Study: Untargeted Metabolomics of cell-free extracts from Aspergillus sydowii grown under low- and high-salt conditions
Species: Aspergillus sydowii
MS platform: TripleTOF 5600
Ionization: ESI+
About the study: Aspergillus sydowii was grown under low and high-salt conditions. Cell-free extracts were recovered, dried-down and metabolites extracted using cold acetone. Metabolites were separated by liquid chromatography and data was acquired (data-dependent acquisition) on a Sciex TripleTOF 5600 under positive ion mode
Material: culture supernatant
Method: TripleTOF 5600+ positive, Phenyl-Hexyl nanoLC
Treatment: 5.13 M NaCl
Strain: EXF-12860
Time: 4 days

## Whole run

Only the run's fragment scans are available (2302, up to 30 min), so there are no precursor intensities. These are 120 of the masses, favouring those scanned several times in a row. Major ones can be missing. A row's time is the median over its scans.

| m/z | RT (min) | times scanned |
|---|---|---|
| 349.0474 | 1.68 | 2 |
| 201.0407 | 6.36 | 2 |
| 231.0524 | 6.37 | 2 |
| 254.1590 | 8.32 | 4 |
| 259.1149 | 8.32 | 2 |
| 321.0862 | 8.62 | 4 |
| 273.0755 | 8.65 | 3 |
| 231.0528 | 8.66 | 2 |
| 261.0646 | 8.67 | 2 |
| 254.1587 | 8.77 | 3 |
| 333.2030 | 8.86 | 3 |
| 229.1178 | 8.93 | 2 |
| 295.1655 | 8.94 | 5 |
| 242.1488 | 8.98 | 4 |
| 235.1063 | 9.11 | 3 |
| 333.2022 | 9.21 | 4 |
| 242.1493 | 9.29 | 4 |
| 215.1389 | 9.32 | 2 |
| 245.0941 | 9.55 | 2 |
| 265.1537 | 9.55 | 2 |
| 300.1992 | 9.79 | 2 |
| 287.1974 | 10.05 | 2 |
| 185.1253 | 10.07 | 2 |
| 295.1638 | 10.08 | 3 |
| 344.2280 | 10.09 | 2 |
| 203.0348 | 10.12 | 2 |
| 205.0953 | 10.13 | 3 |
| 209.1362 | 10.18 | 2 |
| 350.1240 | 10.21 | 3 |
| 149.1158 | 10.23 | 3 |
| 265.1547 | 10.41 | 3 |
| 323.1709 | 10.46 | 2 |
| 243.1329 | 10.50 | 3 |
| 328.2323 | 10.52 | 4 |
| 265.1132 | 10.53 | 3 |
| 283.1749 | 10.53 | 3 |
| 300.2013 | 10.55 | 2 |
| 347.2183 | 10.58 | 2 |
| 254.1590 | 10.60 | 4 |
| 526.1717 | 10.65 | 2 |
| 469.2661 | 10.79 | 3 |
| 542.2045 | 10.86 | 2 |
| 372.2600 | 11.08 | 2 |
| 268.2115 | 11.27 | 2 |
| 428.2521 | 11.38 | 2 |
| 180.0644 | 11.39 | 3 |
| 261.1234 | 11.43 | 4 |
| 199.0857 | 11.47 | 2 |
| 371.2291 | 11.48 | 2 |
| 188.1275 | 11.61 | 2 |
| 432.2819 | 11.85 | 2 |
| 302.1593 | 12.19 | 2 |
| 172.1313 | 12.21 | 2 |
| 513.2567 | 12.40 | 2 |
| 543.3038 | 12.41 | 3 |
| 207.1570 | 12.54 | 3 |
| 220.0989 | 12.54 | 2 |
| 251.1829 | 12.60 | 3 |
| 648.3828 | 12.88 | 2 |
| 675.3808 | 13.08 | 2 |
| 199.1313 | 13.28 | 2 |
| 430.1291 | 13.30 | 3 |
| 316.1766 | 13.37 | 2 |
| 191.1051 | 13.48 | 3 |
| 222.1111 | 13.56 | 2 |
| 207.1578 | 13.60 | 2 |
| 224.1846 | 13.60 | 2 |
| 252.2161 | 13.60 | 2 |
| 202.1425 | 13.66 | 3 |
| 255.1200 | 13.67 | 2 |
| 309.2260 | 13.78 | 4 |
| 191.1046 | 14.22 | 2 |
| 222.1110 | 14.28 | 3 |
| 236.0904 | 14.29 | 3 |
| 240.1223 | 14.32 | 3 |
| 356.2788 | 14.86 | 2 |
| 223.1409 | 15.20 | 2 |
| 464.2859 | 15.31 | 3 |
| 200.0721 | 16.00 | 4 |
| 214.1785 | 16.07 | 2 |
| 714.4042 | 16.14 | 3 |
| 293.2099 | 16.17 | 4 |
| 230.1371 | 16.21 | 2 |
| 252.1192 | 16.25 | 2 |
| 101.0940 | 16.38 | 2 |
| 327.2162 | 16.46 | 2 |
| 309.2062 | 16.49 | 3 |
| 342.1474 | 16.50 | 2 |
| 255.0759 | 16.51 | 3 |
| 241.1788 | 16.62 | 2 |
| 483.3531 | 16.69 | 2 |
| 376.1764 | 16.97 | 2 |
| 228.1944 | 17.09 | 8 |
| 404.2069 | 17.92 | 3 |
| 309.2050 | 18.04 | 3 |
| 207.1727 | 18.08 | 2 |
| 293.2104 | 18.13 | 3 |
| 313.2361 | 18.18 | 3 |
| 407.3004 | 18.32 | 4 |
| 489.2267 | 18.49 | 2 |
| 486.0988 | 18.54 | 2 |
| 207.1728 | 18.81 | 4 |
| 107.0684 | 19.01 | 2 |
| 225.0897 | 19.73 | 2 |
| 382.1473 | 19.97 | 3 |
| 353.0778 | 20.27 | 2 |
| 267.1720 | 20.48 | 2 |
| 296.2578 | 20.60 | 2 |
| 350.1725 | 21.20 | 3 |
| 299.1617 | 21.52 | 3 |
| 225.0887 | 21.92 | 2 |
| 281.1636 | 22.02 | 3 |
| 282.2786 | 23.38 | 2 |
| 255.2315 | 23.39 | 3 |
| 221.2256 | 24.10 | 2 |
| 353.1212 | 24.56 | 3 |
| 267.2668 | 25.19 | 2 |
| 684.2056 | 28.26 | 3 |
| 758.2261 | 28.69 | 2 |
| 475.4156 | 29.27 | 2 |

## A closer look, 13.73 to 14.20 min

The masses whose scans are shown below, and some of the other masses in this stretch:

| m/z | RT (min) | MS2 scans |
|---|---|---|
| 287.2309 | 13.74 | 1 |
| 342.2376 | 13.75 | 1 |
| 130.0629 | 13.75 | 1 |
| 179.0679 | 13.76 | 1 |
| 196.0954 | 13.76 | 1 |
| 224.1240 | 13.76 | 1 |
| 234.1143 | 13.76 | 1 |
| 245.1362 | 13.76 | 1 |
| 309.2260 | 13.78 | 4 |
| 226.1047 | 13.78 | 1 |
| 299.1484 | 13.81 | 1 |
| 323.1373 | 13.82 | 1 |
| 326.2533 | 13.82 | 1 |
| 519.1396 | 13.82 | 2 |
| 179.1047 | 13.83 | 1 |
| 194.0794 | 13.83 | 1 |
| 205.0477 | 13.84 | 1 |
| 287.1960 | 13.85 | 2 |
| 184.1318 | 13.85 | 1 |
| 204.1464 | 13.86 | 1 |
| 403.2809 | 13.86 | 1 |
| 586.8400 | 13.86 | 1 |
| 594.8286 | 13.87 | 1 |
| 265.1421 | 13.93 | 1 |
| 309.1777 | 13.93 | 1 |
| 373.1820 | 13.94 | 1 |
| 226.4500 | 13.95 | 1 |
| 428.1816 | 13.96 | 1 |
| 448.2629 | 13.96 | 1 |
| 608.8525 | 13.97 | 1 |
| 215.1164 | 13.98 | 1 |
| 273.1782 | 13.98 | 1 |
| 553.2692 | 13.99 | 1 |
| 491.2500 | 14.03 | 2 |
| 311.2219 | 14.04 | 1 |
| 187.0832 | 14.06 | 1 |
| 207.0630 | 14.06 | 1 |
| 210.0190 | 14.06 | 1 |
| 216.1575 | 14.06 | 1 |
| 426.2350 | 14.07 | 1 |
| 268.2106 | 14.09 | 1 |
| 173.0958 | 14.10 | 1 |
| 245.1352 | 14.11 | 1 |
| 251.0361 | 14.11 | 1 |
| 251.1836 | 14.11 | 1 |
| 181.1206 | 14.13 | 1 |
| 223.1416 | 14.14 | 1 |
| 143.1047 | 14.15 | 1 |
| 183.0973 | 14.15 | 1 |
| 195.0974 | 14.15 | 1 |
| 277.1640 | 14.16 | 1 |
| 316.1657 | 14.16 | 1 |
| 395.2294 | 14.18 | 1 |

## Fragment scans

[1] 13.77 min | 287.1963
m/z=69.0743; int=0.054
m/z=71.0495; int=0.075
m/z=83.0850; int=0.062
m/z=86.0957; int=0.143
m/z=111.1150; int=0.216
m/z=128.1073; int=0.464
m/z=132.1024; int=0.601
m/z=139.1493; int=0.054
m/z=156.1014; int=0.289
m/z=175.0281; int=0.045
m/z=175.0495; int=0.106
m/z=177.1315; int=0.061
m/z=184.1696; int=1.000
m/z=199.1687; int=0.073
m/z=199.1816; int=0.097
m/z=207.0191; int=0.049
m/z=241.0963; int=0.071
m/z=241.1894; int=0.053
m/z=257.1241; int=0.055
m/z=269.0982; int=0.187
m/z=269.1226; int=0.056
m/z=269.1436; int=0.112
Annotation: Likely formula C14H26N2O4 ([M+H]+, ion C14H27N2O4+). (p = 0.70). Class: Carboxylic acids and derivatives.
Peak formulas, by exact mass:
  m/z 241.1894 C13H25N2O2+
  m/z 199.1816 C11H23N2O+
  m/z 199.1687 C12H23O2+
  m/z 184.1696 C11H22NO+
  m/z 156.1014 C8H14NO2+
  m/z 139.1493 C10H19+
  m/z 132.1024 C6H14NO2+
  m/z 128.1073 C7H14NO+
  m/z 86.0957 C5H12N+
  m/z 83.0850 C6H11+
  m/z 71.0495 C4H7O+
Possible structures for C14H26N2O4 [M+H]+ (probability):
  2-(6-acetamidohexanoylamino)-3-methylpentanoic acid, CCC(C)C(NC(=O)CCCCCNC(C)=O)C(=O)O 12%
  other 88%

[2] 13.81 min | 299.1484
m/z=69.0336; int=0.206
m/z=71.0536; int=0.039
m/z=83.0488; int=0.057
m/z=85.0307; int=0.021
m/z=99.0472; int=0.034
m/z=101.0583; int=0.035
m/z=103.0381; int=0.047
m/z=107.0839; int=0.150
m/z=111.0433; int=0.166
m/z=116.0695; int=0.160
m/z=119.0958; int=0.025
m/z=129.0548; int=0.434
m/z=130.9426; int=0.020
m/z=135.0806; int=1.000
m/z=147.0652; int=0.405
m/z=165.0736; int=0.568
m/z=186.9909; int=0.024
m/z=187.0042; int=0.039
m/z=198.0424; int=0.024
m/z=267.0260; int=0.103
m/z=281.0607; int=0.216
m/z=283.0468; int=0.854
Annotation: Likely formula C15H22O6 ([M+H]+, ion C15H23O6+). (p = 0.92).
Peak formulas, by exact mass:
  m/z 147.0652 C6H11O4+
  m/z 135.0806 C9H11O+
  m/z 129.0548 C6H9O3+
  m/z 111.0433 C6H7O2+
  m/z 107.0839 C8H11+
  m/z 103.0381 C4H7O3+
  m/z 83.0488 C5H7O+
  m/z 69.0336 C4H5O+
Possible structures for C15H22O6 [M+H]+ (probability):
  Cc1ccc(C2OC(CO)C(O)C(C(O)CO)O2)cc1C 7%
  CCC1(c2ccccc2)OC(C(O)CO)C(C(O)CO)O1 3%
  other 90%

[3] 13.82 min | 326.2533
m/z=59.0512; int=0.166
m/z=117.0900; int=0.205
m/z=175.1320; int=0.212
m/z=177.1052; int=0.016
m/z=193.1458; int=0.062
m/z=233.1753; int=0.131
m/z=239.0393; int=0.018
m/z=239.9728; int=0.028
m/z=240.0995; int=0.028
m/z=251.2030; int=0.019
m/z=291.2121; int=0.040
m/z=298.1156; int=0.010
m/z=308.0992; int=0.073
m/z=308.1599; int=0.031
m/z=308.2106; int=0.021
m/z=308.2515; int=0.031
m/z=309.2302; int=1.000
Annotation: Composition C15H36NO6+; not identified further. This ion alone may not settle the call. (p = 0.92).
Peak formulas, by exact mass:
  m/z 309.2302 C15H33O6+
  m/z 233.1753 C12H25O4+
  m/z 175.1320 C9H19O3+
  m/z 117.0900 C6H13O2+

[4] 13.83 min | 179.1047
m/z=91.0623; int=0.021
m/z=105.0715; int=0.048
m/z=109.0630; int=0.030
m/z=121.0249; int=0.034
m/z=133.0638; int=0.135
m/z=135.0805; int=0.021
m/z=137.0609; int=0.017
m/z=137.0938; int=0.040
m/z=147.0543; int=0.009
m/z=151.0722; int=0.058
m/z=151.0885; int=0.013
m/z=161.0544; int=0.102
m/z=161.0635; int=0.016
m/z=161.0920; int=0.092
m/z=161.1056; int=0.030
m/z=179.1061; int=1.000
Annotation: Likely formula C9H16O2 ([M+Na]+, ion C9H16NaO2+). This ion alone may not settle the call. (p = 0.88).
Peak formulas, by exact mass:
  m/z 179.1061 C9H16NaO2+ (precursor)
  m/z 151.0722 C7H12NaO2+
  m/z 137.0938 C7H14NaO+
  m/z 133.0638 C7H10NaO+
  m/z 121.0249 C5H6NaO2+
  m/z 109.0630 C5H10NaO+
  m/z 105.0715 C8H9+

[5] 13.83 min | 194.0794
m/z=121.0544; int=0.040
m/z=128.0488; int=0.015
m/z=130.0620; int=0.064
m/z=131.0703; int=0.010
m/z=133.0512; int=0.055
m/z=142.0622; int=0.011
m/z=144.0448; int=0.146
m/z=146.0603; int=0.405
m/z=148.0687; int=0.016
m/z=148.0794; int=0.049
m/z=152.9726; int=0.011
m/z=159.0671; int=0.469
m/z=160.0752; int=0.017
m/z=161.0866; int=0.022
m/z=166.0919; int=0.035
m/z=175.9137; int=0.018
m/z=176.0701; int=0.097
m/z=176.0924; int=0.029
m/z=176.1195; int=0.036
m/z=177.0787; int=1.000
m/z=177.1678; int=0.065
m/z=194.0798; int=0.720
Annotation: Likely formula C10H11NO3 ([M+H]+, ion C10H12NO3+). (p = 0.71).
Peak formulas, by exact mass:
  m/z 194.0798 C10H12NO3+ (precursor)
  m/z 176.0701 C10H10NO2+
  m/z 146.0603 C9H8NO+
  m/z 144.0448 C9H6NO+

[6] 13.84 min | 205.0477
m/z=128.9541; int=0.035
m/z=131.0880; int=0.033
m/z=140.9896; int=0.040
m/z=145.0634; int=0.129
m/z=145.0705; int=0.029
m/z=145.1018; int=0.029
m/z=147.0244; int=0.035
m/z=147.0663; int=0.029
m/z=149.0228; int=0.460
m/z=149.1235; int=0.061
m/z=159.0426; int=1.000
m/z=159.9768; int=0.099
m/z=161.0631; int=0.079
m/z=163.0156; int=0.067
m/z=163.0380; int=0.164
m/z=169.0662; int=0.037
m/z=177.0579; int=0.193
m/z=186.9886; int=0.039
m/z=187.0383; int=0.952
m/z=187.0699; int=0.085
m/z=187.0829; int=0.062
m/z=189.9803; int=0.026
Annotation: Best ion formula, uncertain: C11H9O4+. (p = 0.83).
Peak formulas, by exact mass:
  m/z 187.0383 C11H7O3+
  m/z 163.0380 C9H7O3+
  m/z 159.0426 C10H7O2+
  m/z 149.0228 C8H5O3+
Possible structures (probability):
  8-Acetyl-7-hydroxycoumarin, CC(=O)c1c(O)ccc2ccc(=O)oc12 as [M+H]+ 4%
  2-Succinylbenzoate, O=C(O)CCC(=O)c1ccccc1C(=O)O as [M+H-H2O]+ 3%
  Droserone, CC1=C(O)c2cccc(O)c2C(=O)C1=O as [M+H]+ 3%
  other 90%

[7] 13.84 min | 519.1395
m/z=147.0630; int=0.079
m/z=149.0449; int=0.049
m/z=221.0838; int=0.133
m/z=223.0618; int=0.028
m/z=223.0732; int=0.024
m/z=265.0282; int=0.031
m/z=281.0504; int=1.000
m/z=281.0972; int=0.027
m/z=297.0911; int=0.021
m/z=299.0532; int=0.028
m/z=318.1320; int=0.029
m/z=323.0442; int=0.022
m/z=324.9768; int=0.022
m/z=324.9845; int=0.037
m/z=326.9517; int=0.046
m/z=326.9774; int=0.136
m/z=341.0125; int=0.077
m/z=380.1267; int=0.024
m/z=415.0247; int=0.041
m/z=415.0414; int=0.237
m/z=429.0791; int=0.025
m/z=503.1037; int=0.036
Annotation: Reads as siloxane background ion. (p = 0.95)

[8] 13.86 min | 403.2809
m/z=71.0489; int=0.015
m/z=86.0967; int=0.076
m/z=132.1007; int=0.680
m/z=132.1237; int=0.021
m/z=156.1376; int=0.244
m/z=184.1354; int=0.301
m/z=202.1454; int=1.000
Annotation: Composition C20H39N2O6+; not identified further. (p = 1.00). Class: Carboxylic acids and derivatives.
Peak formulas, by exact mass:
  m/z 202.1454 C10H20NO3+
  m/z 184.1354 C10H18NO2+
  m/z 156.1376 C9H18NO+
  m/z 132.1007 C6H14NO2+
  m/z 86.0967 C5H12N+

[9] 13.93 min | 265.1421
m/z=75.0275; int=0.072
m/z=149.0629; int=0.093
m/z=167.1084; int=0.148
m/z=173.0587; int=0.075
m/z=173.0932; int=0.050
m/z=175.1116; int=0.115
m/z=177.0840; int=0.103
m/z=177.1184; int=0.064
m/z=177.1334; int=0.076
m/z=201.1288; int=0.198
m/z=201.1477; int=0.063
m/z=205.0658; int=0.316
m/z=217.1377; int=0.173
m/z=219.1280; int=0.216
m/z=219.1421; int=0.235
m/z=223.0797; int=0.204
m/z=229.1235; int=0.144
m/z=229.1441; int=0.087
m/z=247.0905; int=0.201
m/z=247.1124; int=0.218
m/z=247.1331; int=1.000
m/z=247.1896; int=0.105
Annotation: Best ion formula, uncertain: C15H21O4+.

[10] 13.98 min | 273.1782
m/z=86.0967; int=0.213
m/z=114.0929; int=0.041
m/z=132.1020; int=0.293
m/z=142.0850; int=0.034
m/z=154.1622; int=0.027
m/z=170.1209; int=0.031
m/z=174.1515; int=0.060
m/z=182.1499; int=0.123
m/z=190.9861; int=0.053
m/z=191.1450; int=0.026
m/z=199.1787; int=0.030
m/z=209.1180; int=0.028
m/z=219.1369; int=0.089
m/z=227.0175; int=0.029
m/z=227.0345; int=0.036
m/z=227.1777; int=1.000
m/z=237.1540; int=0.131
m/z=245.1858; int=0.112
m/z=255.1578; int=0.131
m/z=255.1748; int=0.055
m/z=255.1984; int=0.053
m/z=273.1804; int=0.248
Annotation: Best ion formula, uncertain: C13H25N2O4+. A better scan would help confirm this. (p = 0.67).
Peak formulas, by exact mass:
  m/z 273.1804 C13H25N2O4+ (precursor)
  m/z 245.1858 C12H25N2O3+
  m/z 227.1777 C12H23N2O2+
  m/z 219.1369 C9H19N2O4+
  m/z 132.1020 C6H14NO2+
  m/z 114.0929 C6H12NO+
  m/z 86.0967 C5H12N+

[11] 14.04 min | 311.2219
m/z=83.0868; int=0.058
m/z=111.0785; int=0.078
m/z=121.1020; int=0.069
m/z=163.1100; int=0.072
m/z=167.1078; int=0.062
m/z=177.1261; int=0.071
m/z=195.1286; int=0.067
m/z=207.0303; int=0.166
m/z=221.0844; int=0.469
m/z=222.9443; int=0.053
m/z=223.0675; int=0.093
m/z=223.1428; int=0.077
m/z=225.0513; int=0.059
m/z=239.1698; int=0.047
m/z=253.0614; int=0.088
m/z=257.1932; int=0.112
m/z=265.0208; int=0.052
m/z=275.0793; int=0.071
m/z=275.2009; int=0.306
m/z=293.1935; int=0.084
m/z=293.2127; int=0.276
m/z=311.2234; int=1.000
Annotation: Best ion formula, uncertain: C18H31O4+.

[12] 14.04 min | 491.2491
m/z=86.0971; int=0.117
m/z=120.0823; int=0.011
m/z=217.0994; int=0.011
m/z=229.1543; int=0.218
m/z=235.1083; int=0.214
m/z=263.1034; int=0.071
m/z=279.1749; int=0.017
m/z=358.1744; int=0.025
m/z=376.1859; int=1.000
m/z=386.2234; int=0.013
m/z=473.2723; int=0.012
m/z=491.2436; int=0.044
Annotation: Likely formula C24H34N4O7 ([M+H]+, ion C24H35N4O7+). (p = 0.84).
Peak formulas, by exact mass:
  m/z 376.1859 C19H26N3O5+
  m/z 263.1034 C13H15N2O4+
  m/z 235.1083 C12H15N2O3+
  m/z 229.1543 C11H21N2O3+
  m/z 86.0971 C5H12N+
Possible structures for C24H34N4O7 [M+H]+ (probability):
  CC(C)CC(NC(=O)C(Cc1ccccc1)NC(=O)C(N)CC(=O)O)C(=O)N1CCCC1C(=O)O (in silico) 7%
  CCC(C)C(NC(=O)C(Cc1ccccc1)NC(=O)C(N)CC(=O)O)C(=O)N1CCCC1C(=O)O (in silico) 6%
  other 87%

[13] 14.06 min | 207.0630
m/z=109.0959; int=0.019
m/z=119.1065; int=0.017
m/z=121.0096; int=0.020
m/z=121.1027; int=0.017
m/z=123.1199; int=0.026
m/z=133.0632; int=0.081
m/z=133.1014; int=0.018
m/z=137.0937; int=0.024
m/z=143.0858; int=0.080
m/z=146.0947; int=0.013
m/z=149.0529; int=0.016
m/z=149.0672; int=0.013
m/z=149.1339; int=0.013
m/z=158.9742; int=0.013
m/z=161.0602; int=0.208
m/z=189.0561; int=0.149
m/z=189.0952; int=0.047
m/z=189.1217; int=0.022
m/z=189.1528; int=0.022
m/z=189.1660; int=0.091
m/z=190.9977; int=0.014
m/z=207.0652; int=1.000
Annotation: Best ion formula, uncertain: C11H11O4+. (p = 0.67).
Peak formulas, by exact mass:
  m/z 207.0652 C11H11O4+ (precursor)
  m/z 189.0561 C11H9O3+
  m/z 161.0602 C10H9O2+
  m/z 133.0632 C9H9O+

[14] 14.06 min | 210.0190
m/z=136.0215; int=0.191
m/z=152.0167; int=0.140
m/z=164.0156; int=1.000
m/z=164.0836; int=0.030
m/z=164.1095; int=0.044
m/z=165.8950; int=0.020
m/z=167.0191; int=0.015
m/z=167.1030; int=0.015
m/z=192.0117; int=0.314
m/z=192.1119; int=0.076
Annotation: Likely formula C9H7NO3S ([M+H]+, ion C9H8NO3S+). (p = 0.83).
Peak formulas, by exact mass:
  m/z 192.0117 C9H6NO2S+
  m/z 164.0156 C8H6NOS+
  m/z 152.0167 C7H6NOS+
  m/z 136.0215 C7H6NS+

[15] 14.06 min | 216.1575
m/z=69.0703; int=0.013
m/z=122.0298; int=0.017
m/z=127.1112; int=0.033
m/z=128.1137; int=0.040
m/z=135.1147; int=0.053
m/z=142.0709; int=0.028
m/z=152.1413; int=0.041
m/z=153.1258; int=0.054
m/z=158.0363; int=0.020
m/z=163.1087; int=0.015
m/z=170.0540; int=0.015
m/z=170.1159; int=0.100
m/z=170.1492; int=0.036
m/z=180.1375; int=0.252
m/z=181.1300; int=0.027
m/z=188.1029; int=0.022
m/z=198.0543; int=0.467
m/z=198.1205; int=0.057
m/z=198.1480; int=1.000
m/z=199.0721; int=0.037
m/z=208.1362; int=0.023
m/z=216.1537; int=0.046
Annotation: Best ion formula, uncertain: C11H22NO3+. (p = 0.70).
Peak formulas, by exact mass:
  m/z 198.1480 C11H20NO2+
  m/z 180.1375 C11H18NO+
  m/z 170.1159 C9H16NO2+
  m/z 153.1258 C10H17O+

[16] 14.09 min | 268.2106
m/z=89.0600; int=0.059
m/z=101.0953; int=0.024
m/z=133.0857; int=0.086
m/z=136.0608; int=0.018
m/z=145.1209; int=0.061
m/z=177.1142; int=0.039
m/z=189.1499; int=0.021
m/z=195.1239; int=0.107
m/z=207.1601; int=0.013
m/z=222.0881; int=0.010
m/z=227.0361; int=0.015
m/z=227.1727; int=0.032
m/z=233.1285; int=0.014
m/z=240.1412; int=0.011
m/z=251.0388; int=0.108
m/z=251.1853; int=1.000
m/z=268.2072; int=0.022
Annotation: Best ion formula, uncertain: C12H30NO5+. This ion alone may not settle the call. (p = 0.71).
Peak formulas, by exact mass:
  m/z 251.1853 C12H27O5+
  m/z 195.1239 C8H19O5+
  m/z 145.1209 C8H17O2+
  m/z 133.0857 C6H13O3+
  m/z 89.0600 C4H9O2+

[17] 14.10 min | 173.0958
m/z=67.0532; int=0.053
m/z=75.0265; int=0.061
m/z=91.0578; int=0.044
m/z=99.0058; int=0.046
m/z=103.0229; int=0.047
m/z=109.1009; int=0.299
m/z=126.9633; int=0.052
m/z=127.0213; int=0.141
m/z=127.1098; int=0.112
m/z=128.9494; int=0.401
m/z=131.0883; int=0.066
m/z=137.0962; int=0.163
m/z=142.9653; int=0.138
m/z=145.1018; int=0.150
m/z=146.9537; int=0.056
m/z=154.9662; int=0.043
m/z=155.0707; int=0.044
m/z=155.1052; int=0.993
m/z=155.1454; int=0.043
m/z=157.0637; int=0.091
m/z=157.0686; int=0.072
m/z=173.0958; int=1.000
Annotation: Best ion formula, uncertain: C12H13O+. This ion alone may not settle the call.

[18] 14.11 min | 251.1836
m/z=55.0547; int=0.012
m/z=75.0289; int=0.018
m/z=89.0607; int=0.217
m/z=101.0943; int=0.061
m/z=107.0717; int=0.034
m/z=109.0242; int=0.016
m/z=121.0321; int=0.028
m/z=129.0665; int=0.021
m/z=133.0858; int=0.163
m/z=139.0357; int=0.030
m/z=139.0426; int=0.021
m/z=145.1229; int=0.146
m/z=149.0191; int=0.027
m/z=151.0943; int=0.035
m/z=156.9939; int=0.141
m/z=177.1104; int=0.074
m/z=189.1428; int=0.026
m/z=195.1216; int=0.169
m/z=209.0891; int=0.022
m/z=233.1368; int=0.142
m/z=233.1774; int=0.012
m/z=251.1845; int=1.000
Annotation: [M+H]+ of C12H26O5; best candidate, uncertain: Tetraethyleneglycol monobutyl ether, CCCCOCCOCCOCCOCCO. (p = 0.66). Class: Organooxygen compounds.
Peak formulas, by exact mass:
  m/z 251.1845 C12H27O5+ (precursor)
  m/z 233.1774 C12H25O4+
  m/z 195.1216 C8H19O5+
  m/z 177.1104 C8H17O4+
  m/z 145.1229 C8H17O2+
  m/z 133.0858 C6H13O3+
  m/z 107.0717 C4H11O3+
  m/z 89.0607 C4H9O2+
  m/z 55.0547 C4H7+
Possible structures for C12H26O5 [M+H]+ (probability):
  Tetraethyleneglycol monobutyl ether, CCCCOCCOCCOCCOCCO 66%
  other 34%

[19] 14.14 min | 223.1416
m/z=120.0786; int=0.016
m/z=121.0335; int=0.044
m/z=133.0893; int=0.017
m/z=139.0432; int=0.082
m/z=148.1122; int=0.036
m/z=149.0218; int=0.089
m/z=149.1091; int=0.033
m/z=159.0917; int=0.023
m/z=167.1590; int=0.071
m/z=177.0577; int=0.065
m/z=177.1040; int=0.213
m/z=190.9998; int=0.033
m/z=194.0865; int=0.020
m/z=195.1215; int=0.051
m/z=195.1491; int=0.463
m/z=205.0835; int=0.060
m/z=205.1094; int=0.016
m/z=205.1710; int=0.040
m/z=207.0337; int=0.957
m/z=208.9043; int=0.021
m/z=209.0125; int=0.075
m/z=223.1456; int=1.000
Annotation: Composition C12H19N2O2+; not identified further.

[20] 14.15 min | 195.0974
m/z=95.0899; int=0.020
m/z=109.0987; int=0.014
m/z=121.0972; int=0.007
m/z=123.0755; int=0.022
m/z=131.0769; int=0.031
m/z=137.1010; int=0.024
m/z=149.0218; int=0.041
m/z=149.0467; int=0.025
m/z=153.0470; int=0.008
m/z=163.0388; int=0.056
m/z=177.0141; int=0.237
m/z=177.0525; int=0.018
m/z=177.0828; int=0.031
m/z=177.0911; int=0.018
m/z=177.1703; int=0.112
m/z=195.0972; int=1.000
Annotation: Best ion formula, uncertain: C9H16NaO3+. This ion alone may not settle the call.

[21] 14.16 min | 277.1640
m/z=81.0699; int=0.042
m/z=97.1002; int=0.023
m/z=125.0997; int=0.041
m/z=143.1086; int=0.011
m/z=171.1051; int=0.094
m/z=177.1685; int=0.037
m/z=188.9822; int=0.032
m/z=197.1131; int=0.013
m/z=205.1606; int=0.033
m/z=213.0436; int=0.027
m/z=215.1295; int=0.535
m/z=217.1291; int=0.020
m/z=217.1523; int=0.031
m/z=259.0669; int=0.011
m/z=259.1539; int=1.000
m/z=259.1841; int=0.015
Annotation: Likely formula C13H24O6 ([M+H]+, ion C13H25O6+). (p = 0.97).
Peak formulas, by exact mass:
  m/z 259.1539 C13H23O5+
  m/z 215.1295 C11H19O4+
  m/z 81.0699 C6H9+
Possible structures for C13H24O6 [M+H]+ (probability):
  bis(2-hydroxyethyl) nonanedioate, O=C(CCCCCCCC(=O)OCCO)OCCO 48%
  9-[2-(2-hydroxyethoxy)ethoxy]-9-oxononanoic acid, O=C(O)CCCCCCCC(=O)OCCOCCO 10%
  other 42%

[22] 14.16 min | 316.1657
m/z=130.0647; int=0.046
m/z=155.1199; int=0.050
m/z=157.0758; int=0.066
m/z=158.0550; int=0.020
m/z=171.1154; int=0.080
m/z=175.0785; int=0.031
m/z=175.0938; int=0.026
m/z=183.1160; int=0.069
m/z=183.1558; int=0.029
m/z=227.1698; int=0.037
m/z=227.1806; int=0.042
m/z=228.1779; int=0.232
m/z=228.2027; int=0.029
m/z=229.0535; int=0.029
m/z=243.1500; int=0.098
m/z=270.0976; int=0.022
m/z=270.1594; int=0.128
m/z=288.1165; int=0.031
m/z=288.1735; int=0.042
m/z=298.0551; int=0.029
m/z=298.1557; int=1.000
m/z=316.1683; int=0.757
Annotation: Likely formula C17H21N3O3 ([M+H]+, ion C17H22N3O3+). (p = 0.93).
Peak formulas, by exact mass:
  m/z 316.1683 C17H22N3O3+ (precursor)
  m/z 298.1557 C17H20N3O2+
  m/z 288.1735 C16H22N3O2+
  m/z 270.1594 C16H20N3O+
  m/z 243.1500 C15H19N2O+
  m/z 183.1160 C14H15+
  m/z 171.1154 C13H15+
  m/z 157.0758 C10H9N2+
  m/z 155.1199 C8H15N2O+
  m/z 130.0647 C9H8N+
Possible structures for C17H21N3O3 [M+H]+ (probability):
  CC(C)CC1NC(=O)C2CC3(O)c4ccccc4NC3N2C1=O 22%
  CCC(C)C1NC(=O)C2CC3(O)c4ccccc4NC3N2C1=O (in silico) 5%
  other 73%

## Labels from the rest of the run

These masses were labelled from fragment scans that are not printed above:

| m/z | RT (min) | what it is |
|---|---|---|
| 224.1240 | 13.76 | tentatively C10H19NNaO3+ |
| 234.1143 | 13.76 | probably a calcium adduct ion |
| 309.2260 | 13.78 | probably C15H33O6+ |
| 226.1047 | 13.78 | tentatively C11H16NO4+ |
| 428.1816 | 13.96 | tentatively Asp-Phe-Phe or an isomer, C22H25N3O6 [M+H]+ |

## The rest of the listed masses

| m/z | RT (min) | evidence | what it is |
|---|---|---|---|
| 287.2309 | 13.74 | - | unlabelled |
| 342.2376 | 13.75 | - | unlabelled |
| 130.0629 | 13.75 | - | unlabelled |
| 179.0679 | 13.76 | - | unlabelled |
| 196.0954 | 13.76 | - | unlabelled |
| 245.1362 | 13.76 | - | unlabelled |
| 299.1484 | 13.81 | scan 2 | probably C15H22O6 [M+H]+ |
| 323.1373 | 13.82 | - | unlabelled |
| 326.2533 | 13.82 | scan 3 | probably C15H36NO6+ |
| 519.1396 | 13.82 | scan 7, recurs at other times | probably a siloxane background ion (perhaps background, or a peak's tail) |
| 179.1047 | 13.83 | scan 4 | probably C9H16O2 [M+Na]+ |
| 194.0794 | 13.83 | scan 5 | probably C10H11NO3 [M+H]+ |
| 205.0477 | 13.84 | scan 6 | tentatively C11H9O4+ |
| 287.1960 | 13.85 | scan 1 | probably C14H26N2O4 [M+H]+ |
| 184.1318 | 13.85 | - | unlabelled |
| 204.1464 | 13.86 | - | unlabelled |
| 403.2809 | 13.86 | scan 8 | C20H39N2O6+ |
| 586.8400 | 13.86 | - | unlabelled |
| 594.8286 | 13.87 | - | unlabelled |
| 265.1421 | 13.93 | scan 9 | tentatively C15H21O4+ |
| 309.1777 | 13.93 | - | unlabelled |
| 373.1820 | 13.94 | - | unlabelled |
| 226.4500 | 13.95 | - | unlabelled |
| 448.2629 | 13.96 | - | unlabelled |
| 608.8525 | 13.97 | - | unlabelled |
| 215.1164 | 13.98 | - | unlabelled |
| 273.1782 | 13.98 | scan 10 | tentatively C13H25N2O4+ |
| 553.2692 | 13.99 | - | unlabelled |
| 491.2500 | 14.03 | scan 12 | probably C24H34N4O7 [M+H]+ |
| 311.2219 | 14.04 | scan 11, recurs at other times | tentatively C18H31O4+ (perhaps background, or a peak's tail) |
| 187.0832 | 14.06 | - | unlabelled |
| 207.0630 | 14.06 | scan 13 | tentatively C11H11O4+ |
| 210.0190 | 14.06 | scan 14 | probably C9H7NO3S [M+H]+ |
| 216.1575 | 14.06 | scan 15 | tentatively C11H22NO3+ |
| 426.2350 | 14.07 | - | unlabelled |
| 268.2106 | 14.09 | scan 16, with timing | probably [M+NH4]+ of the molecule that gives 251.1836 (tentatively Tetraethyleneglycol monobutyl ether), usually a lab contaminant |
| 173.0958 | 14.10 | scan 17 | tentatively C12H13O+ |
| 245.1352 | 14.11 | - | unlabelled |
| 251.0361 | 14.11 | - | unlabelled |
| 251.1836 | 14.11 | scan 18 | tentatively Tetraethyleneglycol monobutyl ether, C12H26O5 [M+H]+, usually a lab contaminant |
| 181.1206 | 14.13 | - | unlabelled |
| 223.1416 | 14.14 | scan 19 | probably C12H19N2O2+ |
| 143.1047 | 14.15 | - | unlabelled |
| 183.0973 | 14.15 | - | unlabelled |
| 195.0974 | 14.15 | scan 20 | tentatively C9H16NaO3+ |
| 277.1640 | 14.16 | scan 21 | probably C13H24O6 [M+H]+ |
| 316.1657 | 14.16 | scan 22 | probably C17H21N3O3 [M+H]+ |
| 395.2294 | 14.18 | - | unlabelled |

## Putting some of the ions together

- At 14.11 min, 2 masses probably come from one molecule, tentatively Tetraethyleneglycol monobutyl ether (C12H26O5), usually a lab contaminant: 251.1836 [M+H]+ and 268.2106 [M+NH4]+.